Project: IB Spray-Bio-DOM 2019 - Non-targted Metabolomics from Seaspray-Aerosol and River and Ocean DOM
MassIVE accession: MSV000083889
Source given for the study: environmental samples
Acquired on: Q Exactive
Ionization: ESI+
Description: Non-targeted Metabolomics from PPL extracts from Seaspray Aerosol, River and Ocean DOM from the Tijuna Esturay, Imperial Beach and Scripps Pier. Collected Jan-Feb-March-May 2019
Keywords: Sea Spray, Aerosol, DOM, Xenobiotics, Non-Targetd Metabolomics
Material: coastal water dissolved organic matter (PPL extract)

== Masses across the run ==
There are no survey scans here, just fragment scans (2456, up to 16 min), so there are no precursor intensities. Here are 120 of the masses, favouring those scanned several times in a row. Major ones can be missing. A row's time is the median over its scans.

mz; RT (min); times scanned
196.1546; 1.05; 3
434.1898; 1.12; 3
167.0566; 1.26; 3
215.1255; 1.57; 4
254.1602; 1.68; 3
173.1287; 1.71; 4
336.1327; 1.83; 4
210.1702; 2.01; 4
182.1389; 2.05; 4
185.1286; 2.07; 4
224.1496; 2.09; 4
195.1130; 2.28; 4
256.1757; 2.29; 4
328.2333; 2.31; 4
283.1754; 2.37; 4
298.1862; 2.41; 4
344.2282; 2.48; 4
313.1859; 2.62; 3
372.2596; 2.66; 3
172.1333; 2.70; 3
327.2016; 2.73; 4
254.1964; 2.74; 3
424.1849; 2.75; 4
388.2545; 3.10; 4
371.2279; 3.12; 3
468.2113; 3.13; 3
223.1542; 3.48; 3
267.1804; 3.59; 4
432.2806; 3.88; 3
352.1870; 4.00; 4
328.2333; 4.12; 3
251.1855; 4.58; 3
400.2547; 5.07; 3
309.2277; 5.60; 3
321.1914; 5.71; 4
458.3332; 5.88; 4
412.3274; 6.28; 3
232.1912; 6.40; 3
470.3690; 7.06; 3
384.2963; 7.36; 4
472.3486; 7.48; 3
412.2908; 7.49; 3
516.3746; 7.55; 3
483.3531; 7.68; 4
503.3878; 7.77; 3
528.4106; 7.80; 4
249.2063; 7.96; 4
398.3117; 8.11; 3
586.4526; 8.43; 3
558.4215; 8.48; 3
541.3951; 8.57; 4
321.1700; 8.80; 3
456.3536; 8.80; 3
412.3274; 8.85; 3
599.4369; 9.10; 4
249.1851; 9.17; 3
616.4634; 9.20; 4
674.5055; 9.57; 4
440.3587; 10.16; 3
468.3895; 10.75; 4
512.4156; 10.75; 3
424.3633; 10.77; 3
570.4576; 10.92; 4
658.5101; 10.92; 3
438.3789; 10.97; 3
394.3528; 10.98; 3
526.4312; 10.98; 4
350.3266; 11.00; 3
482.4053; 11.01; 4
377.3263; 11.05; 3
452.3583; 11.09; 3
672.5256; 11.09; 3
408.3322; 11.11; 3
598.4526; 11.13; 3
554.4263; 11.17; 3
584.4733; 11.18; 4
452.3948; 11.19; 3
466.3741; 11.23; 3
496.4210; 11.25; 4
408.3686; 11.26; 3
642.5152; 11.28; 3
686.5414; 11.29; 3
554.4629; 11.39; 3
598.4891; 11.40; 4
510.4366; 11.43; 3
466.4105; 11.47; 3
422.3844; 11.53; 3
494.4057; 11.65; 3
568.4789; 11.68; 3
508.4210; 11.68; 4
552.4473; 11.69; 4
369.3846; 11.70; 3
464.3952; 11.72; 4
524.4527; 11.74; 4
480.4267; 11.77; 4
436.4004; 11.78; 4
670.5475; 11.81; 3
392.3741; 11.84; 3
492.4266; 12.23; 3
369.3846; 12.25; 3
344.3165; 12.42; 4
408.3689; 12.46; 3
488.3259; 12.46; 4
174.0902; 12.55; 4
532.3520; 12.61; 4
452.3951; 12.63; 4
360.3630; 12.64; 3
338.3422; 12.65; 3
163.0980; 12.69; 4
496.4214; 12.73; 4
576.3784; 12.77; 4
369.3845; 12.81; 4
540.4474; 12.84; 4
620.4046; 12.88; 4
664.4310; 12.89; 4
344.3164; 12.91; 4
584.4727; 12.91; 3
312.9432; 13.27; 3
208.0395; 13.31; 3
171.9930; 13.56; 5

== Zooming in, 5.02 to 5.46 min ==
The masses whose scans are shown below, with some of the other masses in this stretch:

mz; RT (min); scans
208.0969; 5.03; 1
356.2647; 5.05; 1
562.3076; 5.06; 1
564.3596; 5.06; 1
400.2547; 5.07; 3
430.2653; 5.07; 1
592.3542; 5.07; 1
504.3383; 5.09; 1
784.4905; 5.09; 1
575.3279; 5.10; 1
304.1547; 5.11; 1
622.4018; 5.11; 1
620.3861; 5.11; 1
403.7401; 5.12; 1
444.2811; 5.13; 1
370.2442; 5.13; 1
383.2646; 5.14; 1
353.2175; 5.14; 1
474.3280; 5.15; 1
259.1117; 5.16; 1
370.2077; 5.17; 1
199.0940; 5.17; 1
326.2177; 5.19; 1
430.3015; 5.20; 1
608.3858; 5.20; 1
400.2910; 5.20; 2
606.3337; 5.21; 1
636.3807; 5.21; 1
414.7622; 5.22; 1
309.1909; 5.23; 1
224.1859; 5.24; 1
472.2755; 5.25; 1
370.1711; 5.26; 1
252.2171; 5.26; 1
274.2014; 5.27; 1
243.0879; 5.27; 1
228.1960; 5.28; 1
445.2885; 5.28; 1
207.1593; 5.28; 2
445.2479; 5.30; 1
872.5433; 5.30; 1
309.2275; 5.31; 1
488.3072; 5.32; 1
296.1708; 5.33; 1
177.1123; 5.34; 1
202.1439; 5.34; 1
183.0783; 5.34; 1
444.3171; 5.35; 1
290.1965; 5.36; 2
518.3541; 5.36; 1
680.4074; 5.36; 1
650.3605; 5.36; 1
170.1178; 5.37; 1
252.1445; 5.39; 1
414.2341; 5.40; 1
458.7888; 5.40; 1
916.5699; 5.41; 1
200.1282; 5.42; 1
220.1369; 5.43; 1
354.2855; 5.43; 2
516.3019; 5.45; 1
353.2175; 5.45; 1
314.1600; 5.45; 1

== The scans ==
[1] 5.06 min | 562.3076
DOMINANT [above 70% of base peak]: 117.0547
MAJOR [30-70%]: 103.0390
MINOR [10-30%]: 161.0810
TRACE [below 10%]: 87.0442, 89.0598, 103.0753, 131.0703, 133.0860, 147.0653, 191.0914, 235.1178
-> [M+NH4]+ of C23H44O14; best candidate, uncertain: COC(=O)COCCOCCOCCOCCOCCOCCOCCOCCOCCOCC(=O)O. Likely class: Carboxylic acids and derivatives.
Possible structures for C23H44O14 [M+NH4]+ (probability):
COC(=O)COCCOCCOCCOCCOCCOCCOCCOCCOCCOCC(=O)O (63%)
none of these (37%)
Peak formulas, by exact mass:
161.0810 C7H13O4+
147.0653 C6H11O4+
117.0547 C5H9O3+
103.0753 C5H11O2+
103.0390 C4H7O3+
89.0598 C4H9O2+
87.0442 C4H7O2+

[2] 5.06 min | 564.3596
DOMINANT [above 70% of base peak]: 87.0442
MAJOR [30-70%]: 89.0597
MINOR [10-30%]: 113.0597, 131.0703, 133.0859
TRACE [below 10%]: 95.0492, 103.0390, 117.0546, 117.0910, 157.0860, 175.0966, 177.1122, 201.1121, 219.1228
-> [M+NH4]+ of C24H50O13, probably dodecaethylene glycol, OCCOCCOCCOCCOCCOCCOCCOCCOCCOCCOCCOCCO. Likely class: Organooxygen compounds.
Possible structures for C24H50O13 [M+NH4]+ (probability):
dodecaethylene glycol, OCCOCCOCCOCCOCCOCCOCCOCCOCCOCCOCCOCCO (86%)
none of these (14%)
Peak formulas, by exact mass:
177.1122 C8H17O4+ (piece *CCOCCOCCOCCO)
175.0966 C8H15O4+
157.0860 C8H13O3+
131.0703 C6H11O3+
117.0910 C6H13O2+
117.0546 C5H9O3+
113.0597 C6H9O2+
103.0390 C4H7O3+
95.0492 C6H7O+
89.0597 C4H9O2+ (piece *CCOCCO)
87.0442 C4H7O2+

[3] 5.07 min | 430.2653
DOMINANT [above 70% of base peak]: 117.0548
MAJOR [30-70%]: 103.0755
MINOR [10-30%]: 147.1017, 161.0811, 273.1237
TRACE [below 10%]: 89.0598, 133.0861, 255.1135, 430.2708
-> [M+NH4]+ of C18H36O10; best candidate, uncertain: COCCOCCOCCOCCOCCOCCOCCOCC(=O)OC. Likely class: Carboxylic acids and derivatives.
Possible structures for C18H36O10 [M+NH4]+ (probability):
COCCOCCOCCOCCOCCOCCOCCOCC(=O)OC (68%)
COCCOCCOCCOCCOCCOCCOCCOCCC(=O)O (5%)
none of these (27%)
Peak formulas, by exact mass:
161.0811 C7H13O4+
147.1017 C7H15O3+
117.0548 C5H9O3+
103.0755 C5H11O2+
89.0598 C4H9O2+

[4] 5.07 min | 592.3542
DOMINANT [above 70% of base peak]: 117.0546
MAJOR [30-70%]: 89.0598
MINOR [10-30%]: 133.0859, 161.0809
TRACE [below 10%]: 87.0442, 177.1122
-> [M+NH4]+ of C25H50O14, probably COC(=O)COCCOCCOCCOCCOCCOCCOCCOCCOCCOCCOCCO. Likely class: Carboxylic acids and derivatives.
Possible structures for C25H50O14 [M+NH4]+ (probability):
COC(=O)COCCOCCOCCOCCOCCOCCOCCOCCOCCOCCOCCO (74%)
none of these (26%)
Peak formulas, by exact mass:
177.1122 C8H17O4+ (piece *CCOCCOCCOCCO)
161.0809 C7H13O4+
117.0546 C5H9O3+
89.0598 C4H9O2+ (piece *CCOCCO)
87.0442 C4H7O2+

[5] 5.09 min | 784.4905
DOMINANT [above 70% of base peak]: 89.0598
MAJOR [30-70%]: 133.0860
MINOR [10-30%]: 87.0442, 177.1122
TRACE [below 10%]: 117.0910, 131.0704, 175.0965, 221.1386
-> [M+NH4]+ of C34H70O18, probably HO-PEG17-OH, OCCOCCOCCOCCOCCOCCOCCOCCOCCOCCOCCOCCOCCOCCOCCOCCOCCO. Likely class: Organooxygen compounds.
Possible structures for C34H70O18 [M+NH4]+ (probability):
HO-PEG17-OH, OCCOCCOCCOCCOCCOCCOCCOCCOCCOCCOCCOCCOCCOCCOCCOCCOCCO (87%)
none of these (13%)
Peak formulas, by exact mass:
177.1122 C8H17O4+ (piece *CCOCCOCCOCCO)
131.0704 C6H11O3+
89.0598 C4H9O2+ (piece *CCOCCO)
87.0442 C4H7O2+

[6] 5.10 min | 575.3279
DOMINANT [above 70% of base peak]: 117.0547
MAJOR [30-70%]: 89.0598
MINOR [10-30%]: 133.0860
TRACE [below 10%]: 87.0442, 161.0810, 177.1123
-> Appears at about the same time as scan 4, and the two masses fit one molecule, C25H50O14, as [M+NH4]+ there and [M+H]+ here. [M+H]+ of C25H50O14; best candidate, uncertain: COC(=O)COCCOCCOCCOCCOCCOCCOCCOCCOCCOCCOCCO. Likely class: Carboxylic acids and derivatives.
Possible structures for C25H50O14 [M+H]+ (probability):
COC(=O)COCCOCCOCCOCCOCCOCCOCCOCCOCCOCCOCCO (68%)
none of these (32%)
Peak formulas, by exact mass:
177.1123 C8H17O4+
161.0810 C7H13O4+
117.0547 C5H9O3+
89.0598 C4H9O2+
87.0442 C4H7O2+

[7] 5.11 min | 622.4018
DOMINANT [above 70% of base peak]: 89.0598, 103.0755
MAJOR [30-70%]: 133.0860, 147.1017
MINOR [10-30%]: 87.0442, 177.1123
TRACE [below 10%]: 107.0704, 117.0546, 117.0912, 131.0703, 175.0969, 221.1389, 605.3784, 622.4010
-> [M+NH4]+ of C27H56O14; best candidate, uncertain: COCCOCCOCCOCCOCCOCCOCCOCCOCCOCCOCCOCCOCCO. Likely class: Organooxygen compounds.
Possible structures for C27H56O14 [M+NH4]+ (probability):
COCCOCCOCCOCCOCCOCCOCCOCCOCCOCCOCCOCCOCCO (65%)
none of these (35%)
Peak formulas, by exact mass:
622.4010 C27H60NO14+ (precursor)
177.1123 C8H17O4+
147.1017 C7H15O3+
131.0703 C6H11O3+
117.0912 C6H13O2+
103.0755 C5H11O2+
89.0598 C4H9O2+
87.0442 C4H7O2+

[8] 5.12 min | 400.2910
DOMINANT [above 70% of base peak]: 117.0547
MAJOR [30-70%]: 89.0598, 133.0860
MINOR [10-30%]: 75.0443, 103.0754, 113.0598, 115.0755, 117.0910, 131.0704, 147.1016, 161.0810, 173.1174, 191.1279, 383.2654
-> Likely formula C18H38O8 ([M+NH4]+, ion C18H42NO8+). This scan alone may not settle the call.
Peak formulas, by exact mass:
383.2654 C18H39O8+ loss of NH3
191.1279 C9H19O4+
173.1174 C9H17O3+
161.0810 C7H13O4+
147.1016 C7H15O3+
131.0704 C6H11O3+
117.0910 C6H13O2+
117.0547 C5H9O3+
115.0755 C6H11O2+
113.0598 C6H9O2+
103.0754 C5H11O2+
89.0598 C4H9O2+
75.0443 C3H7O2+

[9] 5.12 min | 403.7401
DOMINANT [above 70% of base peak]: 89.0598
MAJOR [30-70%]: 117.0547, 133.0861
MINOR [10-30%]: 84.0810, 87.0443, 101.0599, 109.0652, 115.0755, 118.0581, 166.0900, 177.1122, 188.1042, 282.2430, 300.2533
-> Fragments with one fitting formula: 117.0547 C5H9O3+, 115.0755 C6H11O2+, 109.0652 C7H9O+, 101.0599 C5H9O2+, 89.0598 C4H9O2+, 87.0443 C4H7O2+, 84.0810 C5H10N+. Formula: undetermined. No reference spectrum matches.

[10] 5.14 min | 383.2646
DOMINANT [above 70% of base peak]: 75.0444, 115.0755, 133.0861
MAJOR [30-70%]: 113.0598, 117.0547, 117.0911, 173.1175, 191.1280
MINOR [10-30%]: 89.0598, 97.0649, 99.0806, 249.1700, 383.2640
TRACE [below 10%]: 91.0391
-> Comes out with scan 8, and the two masses fit one molecule, C18H38O8, as [M+NH4]+ there and [M+H]+ here. The ion is then C18H39O8+.
Peak formulas, by exact mass:
383.2640 C18H39O8+ (precursor)
249.1700 C12H25O5+ loss of C6H14O3
191.1280 C9H19O4+ loss of C9H20O4
173.1175 C9H17O3+
117.0911 C6H13O2+
117.0547 C5H9O3+
115.0755 C6H11O2+
113.0598 C6H9O2+
99.0806 C6H11O+
97.0649 C6H9O+
91.0391 C3H7O3+
89.0598 C4H9O2+
75.0444 C3H7O2+

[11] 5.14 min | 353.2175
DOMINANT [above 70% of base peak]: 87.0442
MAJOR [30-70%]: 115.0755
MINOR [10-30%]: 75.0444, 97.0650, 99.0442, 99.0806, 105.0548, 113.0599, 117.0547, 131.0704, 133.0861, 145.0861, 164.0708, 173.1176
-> The ion is C16H33O8+. This ion alone may not settle the call.
Peak formulas, by exact mass:
173.1176 C9H17O3+ loss of C7H16O5
145.0861 C7H13O3+
131.0704 C6H11O3+
117.0547 C5H9O3+
115.0755 C6H11O2+
113.0599 C6H9O2+
105.0548 C4H9O3+
99.0806 C6H11O+
99.0442 C5H7O2+
97.0650 C6H9O+
87.0442 C4H7O2+
75.0444 C3H7O2+

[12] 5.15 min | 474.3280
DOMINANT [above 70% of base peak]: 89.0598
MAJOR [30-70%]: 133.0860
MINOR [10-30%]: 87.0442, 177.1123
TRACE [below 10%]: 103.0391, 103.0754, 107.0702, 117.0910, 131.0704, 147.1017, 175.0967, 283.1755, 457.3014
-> Likely formula C21H44O10 ([M+NH4]+, ion C21H48NO10+). Likely class: Organooxygen compounds.
Possible structures for C21H44O10 [M+NH4]+ (probability):
CCOCCOCCOCCOCCOCCOCCOCCOCCOCCOC (12%)
none of these (88%)
Peak formulas, by exact mass:
283.1755 C12H27O7+ loss of C9H21NO3
177.1123 C8H17O4+
131.0704 C6H11O3+
89.0598 C4H9O2+
87.0442 C4H7O2+

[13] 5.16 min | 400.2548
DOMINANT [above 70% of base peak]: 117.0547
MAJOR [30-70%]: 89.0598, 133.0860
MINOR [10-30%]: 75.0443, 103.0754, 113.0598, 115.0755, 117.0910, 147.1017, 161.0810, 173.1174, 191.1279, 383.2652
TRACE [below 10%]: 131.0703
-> Likely formula C17H34O9 ([M+NH4]+, ion C17H38NO9+).
Peak formulas, by exact mass:
191.1279 C9H19O4+
173.1174 C9H17O3+
161.0810 C7H13O4+
147.1017 C7H15O3+
131.0703 C6H11O3+
117.0910 C6H13O2+
117.0547 C5H9O3+
115.0755 C6H11O2+
113.0598 C6H9O2+
103.0754 C5H11O2+
89.0598 C4H9O2+
75.0443 C3H7O2+

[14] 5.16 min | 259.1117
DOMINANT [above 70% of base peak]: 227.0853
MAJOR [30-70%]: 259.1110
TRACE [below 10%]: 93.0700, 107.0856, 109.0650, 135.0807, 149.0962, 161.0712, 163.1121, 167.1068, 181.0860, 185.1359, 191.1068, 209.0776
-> [M+H]+ of C11H18N2O3S; best candidate, uncertain: COC(=O)CCCCC1SCC2NC(=O)NC21. Likely class: Biotin and derivatives.
Possible structures for C11H18N2O3S [M+H]+ (probability):
COC(=O)CCCCC1SCC2NC(=O)NC21 (57%)
none of these (43%)
Peak formulas, by exact mass:
259.1110 C11H19N2O3S+ (precursor)
227.0853 C10H15N2O2S+ loss of CH4O
167.1068 C10H15O2+ loss of CH4N2OS
161.0712 C9H9N2O+
149.0962 C10H13O+ loss of CH6N2O2S
135.0807 C9H11O+ loss of C2H8N2O2S
109.0650 C7H9O+ loss of C4H10N2O2S
107.0856 C8H11+ loss of C3H8N2O3S

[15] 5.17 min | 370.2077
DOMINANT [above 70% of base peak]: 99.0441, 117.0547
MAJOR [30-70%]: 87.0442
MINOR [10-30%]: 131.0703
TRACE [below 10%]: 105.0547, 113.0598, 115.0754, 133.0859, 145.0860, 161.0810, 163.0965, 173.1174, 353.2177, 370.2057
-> Tentatively COC(=O)CCOCCOCCOCCOCCOCCC(=O)O or a related isomer (C15H28O9, [M+NH4]+). Likely class: Carboxylic acids and derivatives.
Possible structures for C15H28O9 [M+NH4]+ (probability):
COC(=O)CCOCCOCCOCCOCCOCCC(=O)O (36%)
COC(=O)CCOCCOCCOCCOCCOCC(=O)OC (16%)
none of these (48%)
Peak formulas, by exact mass:
370.2057 C15H32NO9+ (precursor)
161.0810 C7H13O4+
131.0703 C6H11O3+
117.0547 C5H9O3+
115.0754 C6H11O2+
99.0441 C5H7O2+
87.0442 C4H7O2+

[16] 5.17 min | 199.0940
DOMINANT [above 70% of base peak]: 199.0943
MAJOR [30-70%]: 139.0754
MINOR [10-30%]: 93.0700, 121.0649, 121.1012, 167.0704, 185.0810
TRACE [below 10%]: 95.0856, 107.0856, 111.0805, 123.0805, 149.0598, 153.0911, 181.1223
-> Tentative composition C8H16NaO4+.
Peak formulas, by exact mass:
199.0943 C8H16NaO4+ (precursor)
139.0754 C8H11O2+
123.0805 C8H11O+
121.0649 C8H9O+
111.0805 C7H11O+
107.0856 C8H11+
95.0856 C7H11+
93.0700 C7H9+

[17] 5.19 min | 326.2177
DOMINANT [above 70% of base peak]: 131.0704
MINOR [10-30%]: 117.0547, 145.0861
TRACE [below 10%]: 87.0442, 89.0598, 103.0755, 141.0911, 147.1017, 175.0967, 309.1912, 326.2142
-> Likely formula C14H28O7 ([M+NH4]+, ion C14H32NO7+).
Peak formulas, by exact mass:
326.2142 C14H32NO7+ (precursor)
309.1912 C14H29O7+ loss of NH3
145.0861 C7H13O3+
131.0704 C6H11O3+
117.0547 C5H9O3+
87.0442 C4H7O2+

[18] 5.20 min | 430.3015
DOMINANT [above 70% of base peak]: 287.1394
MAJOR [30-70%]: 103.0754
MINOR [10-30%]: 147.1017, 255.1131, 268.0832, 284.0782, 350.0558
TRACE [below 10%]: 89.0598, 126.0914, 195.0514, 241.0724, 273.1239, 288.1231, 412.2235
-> The ion is C19H44NO9+. This scan alone may not settle the call. Much of the strong signal is not assigned to this ion.

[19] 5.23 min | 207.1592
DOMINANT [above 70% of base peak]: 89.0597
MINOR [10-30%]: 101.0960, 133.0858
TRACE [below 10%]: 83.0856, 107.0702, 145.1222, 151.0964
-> The ion is C10H23O4+. Likely class: Organooxygen compounds.
Peak formulas, by exact mass:
151.0964 C6H15O4+ loss of C4H8
101.0960 C6H13O+ loss of C4H10O3
89.0597 C4H9O2+ loss of C6H14O2
83.0856 C6H11+

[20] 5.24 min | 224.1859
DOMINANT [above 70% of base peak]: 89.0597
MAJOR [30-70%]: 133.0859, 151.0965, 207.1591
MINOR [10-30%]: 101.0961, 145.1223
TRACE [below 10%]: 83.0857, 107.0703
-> [M+NH4]+ of C10H22O4: Triethylene glycol monobutyl ether, CCCCOCCOCCOCCO. Likely class: Organooxygen compounds.
Possible structures for C10H22O4 [M+NH4]+ (probability):
Triethylene glycol monobutyl ether, CCCCOCCOCCOCCO (96%)
none of these (4%)
Peak formulas, by exact mass:
207.1591 C10H23O4+ loss of NH3
151.0965 C6H15O4+ (piece *OCCOCCOCCO)
145.1223 C8H17O2+ (piece *CCOCCOCCCC)
101.0961 C6H13O+ (piece *CCOCCCC)
89.0597 C4H9O2+ (piece *CCOCCO)
83.0857 C6H11+

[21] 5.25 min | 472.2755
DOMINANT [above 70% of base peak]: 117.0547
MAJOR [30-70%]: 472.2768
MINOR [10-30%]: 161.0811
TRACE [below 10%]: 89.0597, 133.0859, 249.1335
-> Likely formula C20H38O11 ([M+NH4]+, ion C20H42NO11+).
Possible structures for C20H38O11 [M+NH4]+ (probability):
CCOC(=O)CCOCCOCCOCCOCCOCCOCCOCC(=O)OC (12%)
COC(=O)COCCOCCOCCOCCOCCOCCOCCOCC(C)=O (in silico) (5%)
COC(=O)CCCOCCOCCOCCOCCOCCOCCOCC(=O)OC (in silico) (3%)
none of these (80%)
Peak formulas, by exact mass:
472.2768 C20H42NO11+ (precursor)
161.0811 C7H13O4+
117.0547 C5H9O3+

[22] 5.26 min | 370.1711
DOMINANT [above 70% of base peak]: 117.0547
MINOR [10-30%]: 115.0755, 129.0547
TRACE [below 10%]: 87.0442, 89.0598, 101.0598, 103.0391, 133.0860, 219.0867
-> Likely formula C14H24O10 ([M+NH4]+, ion C14H28NO10+). Likely class: Carboxylic acids and derivatives.
Peak formulas, by exact mass:
219.0867 C9H15O6+ loss of C5H13NO4
129.0547 C6H9O3+
117.0547 C5H9O3+
115.0755 C6H11O2+
103.0391 C4H7O3+
89.0598 C4H9O2+

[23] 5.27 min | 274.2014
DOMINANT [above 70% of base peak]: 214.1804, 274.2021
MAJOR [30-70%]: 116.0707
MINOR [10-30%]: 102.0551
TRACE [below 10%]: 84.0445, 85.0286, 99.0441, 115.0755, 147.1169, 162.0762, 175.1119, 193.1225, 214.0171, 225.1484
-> The ion is C14H28NO4+. Likely class: Carboxylic acids and derivatives.
Peak formulas, by exact mass:
274.2021 C14H28NO4+ (precursor)
225.1484 C13H21O3+
214.1804 C12H24NO2+ loss of C2H4O2
193.1225 C12H17O2+
175.1119 C12H15O+
162.0762 C6H12NO4+ loss of C8H16
147.1169 C11H15+
116.0707 C5H10NO2+ loss of C9H18O2
115.0755 C6H11O2+ loss of C8H17NO2
102.0551 C4H8NO2+ loss of C10H20O2
84.0445 C4H6NO+ loss of C10H22O3

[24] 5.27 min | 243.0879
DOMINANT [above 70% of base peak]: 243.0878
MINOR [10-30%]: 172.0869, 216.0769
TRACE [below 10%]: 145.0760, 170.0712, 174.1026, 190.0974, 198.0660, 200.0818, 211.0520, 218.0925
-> lumichrome, C12H10N4O2, [M+H]+, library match (level 2). SMILES Cc1cc2nc3nc(O)nc(O)c3nc2cc1C. Belongs to Organoheterocyclic compounds / Pteridines and derivatives.
Peak formulas, by exact mass:
243.0878 C12H11N4O2+ (precursor)
216.0769 C11H10N3O2+ loss of HCN
200.0818 C11H10N3O+ loss of HNCO
198.0660 C11H8N3O+ loss of CH3NO
172.0869 C10H10N3+ loss of C2HNO2

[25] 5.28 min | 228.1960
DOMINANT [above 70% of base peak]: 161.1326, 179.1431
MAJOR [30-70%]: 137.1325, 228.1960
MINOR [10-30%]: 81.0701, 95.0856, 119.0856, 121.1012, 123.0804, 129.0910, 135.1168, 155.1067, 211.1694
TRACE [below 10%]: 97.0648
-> The ion is C13H26NO2+.
Peak formulas, by exact mass:
228.1960 C13H26NO2+ (precursor)
211.1694 C13H23O2+ loss of NH3
179.1431 C12H19O+
161.1326 C12H17+
155.1067 C9H15O2+ loss of C4H11N
137.1325 C10H17+ loss of C3H9NO2
135.1168 C10H15+
129.0910 C7H13O2+ loss of C6H13N
123.0804 C8H11O+
121.1012 C9H13+
119.0856 C9H11+
97.0648 C6H9O+ loss of C7H17NO
95.0856 C7H11+ loss of C6H15NO2
81.0701 C6H9+ loss of C7H17NO2

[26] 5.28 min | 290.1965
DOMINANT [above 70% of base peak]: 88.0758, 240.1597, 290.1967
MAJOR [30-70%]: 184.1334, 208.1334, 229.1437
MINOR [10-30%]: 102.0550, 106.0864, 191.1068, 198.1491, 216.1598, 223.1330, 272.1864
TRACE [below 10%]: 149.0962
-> Likely formula C14H27NO5 ([M+H]+, ion C14H28NO5+).
Possible structures for C14H27NO5 [M+H]+ (probability):
O=C(O)CCCCCCCCC(=O)OCCNCCO (in silico) (7%)
10-[bis(2-hydroxyethyl)amino]-10-oxodecanoic acid, O=C(O)CCCCCCCCC(=O)N(CCO)CCO (in silico) (5%)
none of these (88%)
Peak formulas, by exact mass:
290.1967 C14H28NO5+ (precursor)
272.1864 C14H26NO4+ loss of H2O
240.1597 C13H22NO3+
229.1437 C12H21O4+ loss of C2H7NO
223.1330 C13H19O3+
216.1598 C11H22NO3+ loss of C3H6O2
208.1334 C12H18NO2+
198.1491 C11H20NO2+ loss of C3H8O3
191.1068 C12H15O2+
184.1334 C10H18NO2+ loss of C4H10O3
149.0962 C10H13O+
106.0864 C4H12NO2+ loss of C10H16O3
102.0550 C4H8NO2+ loss of C10H20O3
88.0758 C4H10NO+

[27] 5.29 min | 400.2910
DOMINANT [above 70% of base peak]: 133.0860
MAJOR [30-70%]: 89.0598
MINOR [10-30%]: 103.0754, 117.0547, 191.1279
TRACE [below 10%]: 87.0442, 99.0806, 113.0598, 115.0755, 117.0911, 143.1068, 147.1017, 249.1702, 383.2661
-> Likely formula C18H38O8 ([M+NH4]+, ion C18H42NO8+).
Peak formulas, by exact mass:
191.1279 C9H19O4+
147.1017 C7H15O3+
117.0911 C6H13O2+
117.0547 C5H9O3+
115.0755 C6H11O2+
113.0598 C6H9O2+
103.0754 C5H11O2+
99.0806 C6H11O+
89.0598 C4H9O2+
87.0442 C4H7O2+

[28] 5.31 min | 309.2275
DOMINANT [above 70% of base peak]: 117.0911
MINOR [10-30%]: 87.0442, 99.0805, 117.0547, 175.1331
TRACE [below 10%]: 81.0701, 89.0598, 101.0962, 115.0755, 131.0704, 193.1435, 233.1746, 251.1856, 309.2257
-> Likely formula C15H32O6 ([M+H]+, ion C15H33O6+). Likely class: Organooxygen compounds.
Possible structures for C15H32O6 [M+H]+ (probability):
PPG (5), CC(O)COC(C)COC(C)COC(C)COC(C)CO (19%)
OCCCOCCCOCCCOCCCOCCCO (10%)
CC(O)COCC(C)OC(C)COCC(C)OC(C)CO (8%)
CC(O)COC(C)COCC(C)OCC(C)OCC(C)O (5%)
CC(O)COCC(C)OCC(C)OCC(C)OCC(C)O (in silico) (3%)
none of these (55%)
Peak formulas, by exact mass:
309.2257 C15H33O6+ (precursor)
175.1331 C9H19O3+ loss of C6H14O3
131.0704 C6H11O3+
117.0911 C6H13O2+ loss of C9H20O4
117.0547 C5H9O3+
115.0755 C6H11O2+
101.0962 C6H13O+
99.0805 C6H11O+
89.0598 C4H9O2+
87.0442 C4H7O2+

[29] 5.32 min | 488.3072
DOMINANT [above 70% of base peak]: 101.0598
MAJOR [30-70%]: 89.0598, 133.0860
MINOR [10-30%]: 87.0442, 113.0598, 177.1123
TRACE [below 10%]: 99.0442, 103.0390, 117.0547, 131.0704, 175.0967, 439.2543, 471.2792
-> Likely formula C21H42O11 ([M+NH4]+, ion C21H46NO11+).
Peak formulas, by exact mass:
439.2543 C20H39O10+
177.1123 C8H17O4+
131.0704 C6H11O3+
117.0547 C5H9O3+
113.0598 C6H9O2+
101.0598 C5H9O2+
89.0598 C4H9O2+
87.0442 C4H7O2+

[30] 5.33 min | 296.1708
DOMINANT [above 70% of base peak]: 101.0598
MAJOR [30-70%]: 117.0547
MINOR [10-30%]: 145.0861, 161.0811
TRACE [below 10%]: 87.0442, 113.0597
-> Likely formula C12H22O7 ([M+NH4]+, ion C12H26NO7+).
Peak formulas, by exact mass:
161.0811 C7H13O4+ loss of C5H13NO3
145.0861 C7H13O3+ loss of C5H13NO4
117.0547 C5H9O3+ loss of C7H17NO4
101.0598 C5H9O2+ loss of C7H17NO5
87.0442 C4H7O2+

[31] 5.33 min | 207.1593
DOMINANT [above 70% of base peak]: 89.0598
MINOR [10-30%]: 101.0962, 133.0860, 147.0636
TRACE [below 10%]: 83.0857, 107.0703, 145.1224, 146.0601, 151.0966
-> [M+H]+ of C10H22O4: Triethylene glycol monobutyl ether, CCCCOCCOCCOCCO. Likely class: Organooxygen compounds.
Possible structures for C10H22O4 [M+H]+ (probability):
Triethylene glycol monobutyl ether, CCCCOCCOCCOCCO (97%)
none of these (3%)
Peak formulas, by exact mass:
151.0966 C6H15O4+ (piece *OCCOCCOCCO)
107.0703 C4H11O3+ (piece *OCCOCCO)
101.0962 C6H13O+ (piece *CCOCCCC)
89.0598 C4H9O2+ (piece *CCOCCO)
83.0857 C6H11+

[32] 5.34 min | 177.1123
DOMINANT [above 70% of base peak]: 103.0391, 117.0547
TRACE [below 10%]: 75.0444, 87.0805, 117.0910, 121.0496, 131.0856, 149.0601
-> The ion is C8H17O4+. May be an in-source fragment.
Peak formulas, by exact mass:
121.0496 C4H9O4+ loss of C4H8
117.0547 C5H9O3+ loss of C3H8O
103.0391 C4H7O3+ loss of C4H10O
75.0444 C3H7O2+ loss of C5H10O2

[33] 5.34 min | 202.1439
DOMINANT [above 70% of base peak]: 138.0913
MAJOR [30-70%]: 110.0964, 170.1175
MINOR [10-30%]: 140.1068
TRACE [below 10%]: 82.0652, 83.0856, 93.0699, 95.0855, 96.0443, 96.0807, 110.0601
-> Likely formula C10H19NO3 ([M+H]+, ion C10H20NO3+).
Peak formulas, by exact mass:
170.1175 C9H16NO2+ loss of CH4O
140.1068 C8H14NO+ loss of C2H6O2
138.0913 C8H12NO+
110.0964 C7H12N+ loss of C3H8O3
110.0601 C6H8NO+
96.0807 C6H10N+ loss of C4H10O3
96.0443 C5H6NO+
95.0855 C7H11+ loss of C3H9NO3
82.0652 C5H8N+ loss of C5H12O3

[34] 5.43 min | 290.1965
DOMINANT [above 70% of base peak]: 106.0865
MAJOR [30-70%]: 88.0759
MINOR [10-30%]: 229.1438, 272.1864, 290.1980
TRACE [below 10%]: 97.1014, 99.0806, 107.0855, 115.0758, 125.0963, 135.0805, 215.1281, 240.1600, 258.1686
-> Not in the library, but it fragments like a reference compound (O=C(CCCCCCCCCO)N(CCO)CCO) offset by +13.9793 = +O -H2. Formula C14H27NO5, [M+H]+. The scaffold is a hypothesis.
Peak formulas, by exact mass:
290.1980 C14H28NO5+ (precursor)
272.1864 C14H26NO4+ loss of H2O
229.1438 C12H21O4+ loss of C2H7NO
125.0963 C8H13O+ loss of C6H15NO4
107.0855 C8H11+
106.0865 C4H12NO2+ loss of C10H16O3
97.1014 C7H13+ loss of C7H15NO5
88.0759 C4H10NO+

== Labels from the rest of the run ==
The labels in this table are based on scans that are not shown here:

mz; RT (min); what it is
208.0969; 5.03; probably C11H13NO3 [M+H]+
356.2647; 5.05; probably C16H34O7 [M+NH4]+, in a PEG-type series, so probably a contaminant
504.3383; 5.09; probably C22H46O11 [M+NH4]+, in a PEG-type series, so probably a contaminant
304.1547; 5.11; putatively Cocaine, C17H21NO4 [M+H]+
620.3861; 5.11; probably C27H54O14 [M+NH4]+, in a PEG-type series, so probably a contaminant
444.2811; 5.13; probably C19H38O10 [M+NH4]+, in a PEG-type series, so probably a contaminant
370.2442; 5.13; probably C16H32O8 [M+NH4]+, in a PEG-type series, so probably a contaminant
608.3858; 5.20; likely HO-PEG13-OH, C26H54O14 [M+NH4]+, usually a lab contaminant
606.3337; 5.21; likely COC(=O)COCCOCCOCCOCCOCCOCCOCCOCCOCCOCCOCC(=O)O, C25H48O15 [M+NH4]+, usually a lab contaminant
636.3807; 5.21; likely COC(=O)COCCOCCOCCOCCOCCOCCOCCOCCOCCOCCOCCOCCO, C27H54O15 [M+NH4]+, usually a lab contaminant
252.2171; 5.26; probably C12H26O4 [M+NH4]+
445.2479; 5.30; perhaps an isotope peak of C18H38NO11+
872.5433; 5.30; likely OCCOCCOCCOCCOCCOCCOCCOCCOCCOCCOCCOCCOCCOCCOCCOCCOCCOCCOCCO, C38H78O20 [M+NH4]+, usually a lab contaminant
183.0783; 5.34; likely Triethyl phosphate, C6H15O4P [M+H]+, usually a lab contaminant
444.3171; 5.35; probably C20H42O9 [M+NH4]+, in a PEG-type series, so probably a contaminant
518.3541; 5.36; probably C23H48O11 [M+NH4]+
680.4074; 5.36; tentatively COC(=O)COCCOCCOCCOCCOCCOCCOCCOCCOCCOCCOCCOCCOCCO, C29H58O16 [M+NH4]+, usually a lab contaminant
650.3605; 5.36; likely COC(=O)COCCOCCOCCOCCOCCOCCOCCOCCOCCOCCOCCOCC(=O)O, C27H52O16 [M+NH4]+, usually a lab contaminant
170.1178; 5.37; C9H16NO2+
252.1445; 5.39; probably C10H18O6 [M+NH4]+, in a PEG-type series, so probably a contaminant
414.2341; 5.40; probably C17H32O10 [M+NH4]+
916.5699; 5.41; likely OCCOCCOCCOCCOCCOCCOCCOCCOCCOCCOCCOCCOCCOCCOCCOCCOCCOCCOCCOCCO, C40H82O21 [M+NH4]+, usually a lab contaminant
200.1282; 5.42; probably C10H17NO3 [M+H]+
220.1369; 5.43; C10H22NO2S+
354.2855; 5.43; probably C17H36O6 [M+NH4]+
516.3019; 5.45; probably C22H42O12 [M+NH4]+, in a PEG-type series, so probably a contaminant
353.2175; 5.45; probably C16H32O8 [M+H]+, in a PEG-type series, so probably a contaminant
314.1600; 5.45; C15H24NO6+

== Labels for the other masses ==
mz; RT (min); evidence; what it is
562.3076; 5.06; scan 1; tentatively COC(=O)COCCOCCOCCOCCOCCOCCOCCOCCOCCOCC(=O)O, C23H44O14 [M+NH4]+, usually a lab contaminant
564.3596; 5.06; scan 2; likely dodecaethylene glycol, C24H50O13 [M+NH4]+, usually a lab contaminant
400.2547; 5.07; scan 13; probably C17H34O9 [M+NH4]+, in a PEG-type series, so probably a contaminant
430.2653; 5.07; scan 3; tentatively COCCOCCOCCOCCOCCOCCOCCOCC(=O)OC, C18H36O10 [M+NH4]+, usually a lab contaminant
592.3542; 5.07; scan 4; likely COC(=O)COCCOCCOCCOCCOCCOCCOCCOCCOCCOCCOCCO, C25H50O14 [M+NH4]+, usually a lab contaminant
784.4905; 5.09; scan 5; likely HO-PEG17-OH, C34H70O18 [M+NH4]+, usually a lab contaminant
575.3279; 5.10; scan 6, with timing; probably [M+H]+ of the molecule that gives 592.3542 (likely COC(=O)COCCOCCOCCOCCOCCOCCOCCOCCOCCOCCOCCO), usually a lab contaminant
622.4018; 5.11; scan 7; tentatively COCCOCCOCCOCCOCCOCCOCCOCCOCCOCCOCCOCCOCCO, C27H56O14 [M+NH4]+, usually a lab contaminant
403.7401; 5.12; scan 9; no label
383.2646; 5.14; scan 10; probably C18H38O8 [M+H]+
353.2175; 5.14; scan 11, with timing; probably [M+H]+ of the molecule that gives 370.2442 (C16H32O8), in a PEG-type series, so probably a contaminant
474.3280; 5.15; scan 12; probably C21H44O10 [M+NH4]+
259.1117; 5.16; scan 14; tentatively COC(=O)CCCCC1SCC2NC(=O)NC21, C11H18N2O3S [M+H]+
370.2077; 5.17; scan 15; tentatively COC(=O)CCOCCOCCOCCOCCOCCC(=O)O or an isomer, C15H28O9 [M+NH4]+, usually a lab contaminant
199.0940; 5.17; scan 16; tentatively C8H16NaO4+
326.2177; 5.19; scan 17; probably C14H28O7 [M+NH4]+, in a PEG-type series, so probably a contaminant
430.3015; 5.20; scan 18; probably C19H44NO9+ (the spectrum may be mixed)
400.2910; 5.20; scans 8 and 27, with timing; probably [M+NH4]+ of the molecule that gives 383.2646 (C18H38O8)
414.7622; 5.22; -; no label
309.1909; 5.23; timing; probably [M+H]+ of the molecule that gives 326.2177 (C14H28O7), in a PEG-type series, so probably a contaminant
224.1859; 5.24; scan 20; Triethylene glycol monobutyl ether, C10H22O4 [M+NH4]+, usually a lab contaminant
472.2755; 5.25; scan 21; probably C20H38O11 [M+NH4]+, in a PEG-type series, so probably a contaminant
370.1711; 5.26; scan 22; probably C14H24O10 [M+NH4]+
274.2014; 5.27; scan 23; C14H28NO4+
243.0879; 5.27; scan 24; putatively lumichrome, C12H10N4O2 [M+H]+
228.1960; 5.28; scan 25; C13H26NO2+
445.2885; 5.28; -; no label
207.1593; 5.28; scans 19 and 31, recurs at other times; Triethylene glycol monobutyl ether, C10H22O4 [M+H]+, usually a lab contaminant (perhaps background, or a peak's tail)
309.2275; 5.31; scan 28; probably C15H32O6 [M+H]+
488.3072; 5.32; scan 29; probably C21H42O11 [M+NH4]+, in a PEG-type series, so probably a contaminant
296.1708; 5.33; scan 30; probably C12H22O7 [M+NH4]+, in a PEG-type series, so probably a contaminant
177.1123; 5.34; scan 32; C8H17O4+
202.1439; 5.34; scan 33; probably C10H19NO3 [M+H]+
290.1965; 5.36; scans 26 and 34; probably C14H27NO5 [M+H]+
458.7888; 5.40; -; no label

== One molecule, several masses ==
- At 5.07 min, 2 masses probably come from one molecule, likely COC(=O)COCCOCCOCCOCCOCCOCCOCCOCCOCCOCCOCCO (C25H50O14), usually a lab contaminant: 592.3542 [M+NH4]+ and 575.3279 [M+H]+.
- At 5.13 min, 2 masses probably come from one molecule, C16H32O8, in a PEG-type series, so probably a contaminant: 370.2442 [M+NH4]+ and 353.2175 [M+H]+.
- At 5.14 min, 2 masses probably come from one molecule, C18H38O8: 383.2646 [M+H]+ and 400.2910 [M+NH4]+.
- At 5.19 min, 2 masses probably come from one molecule, C14H28O7, in a PEG-type series, so probably a contaminant: 326.2177 [M+NH4]+ and 309.1909 [M+H]+.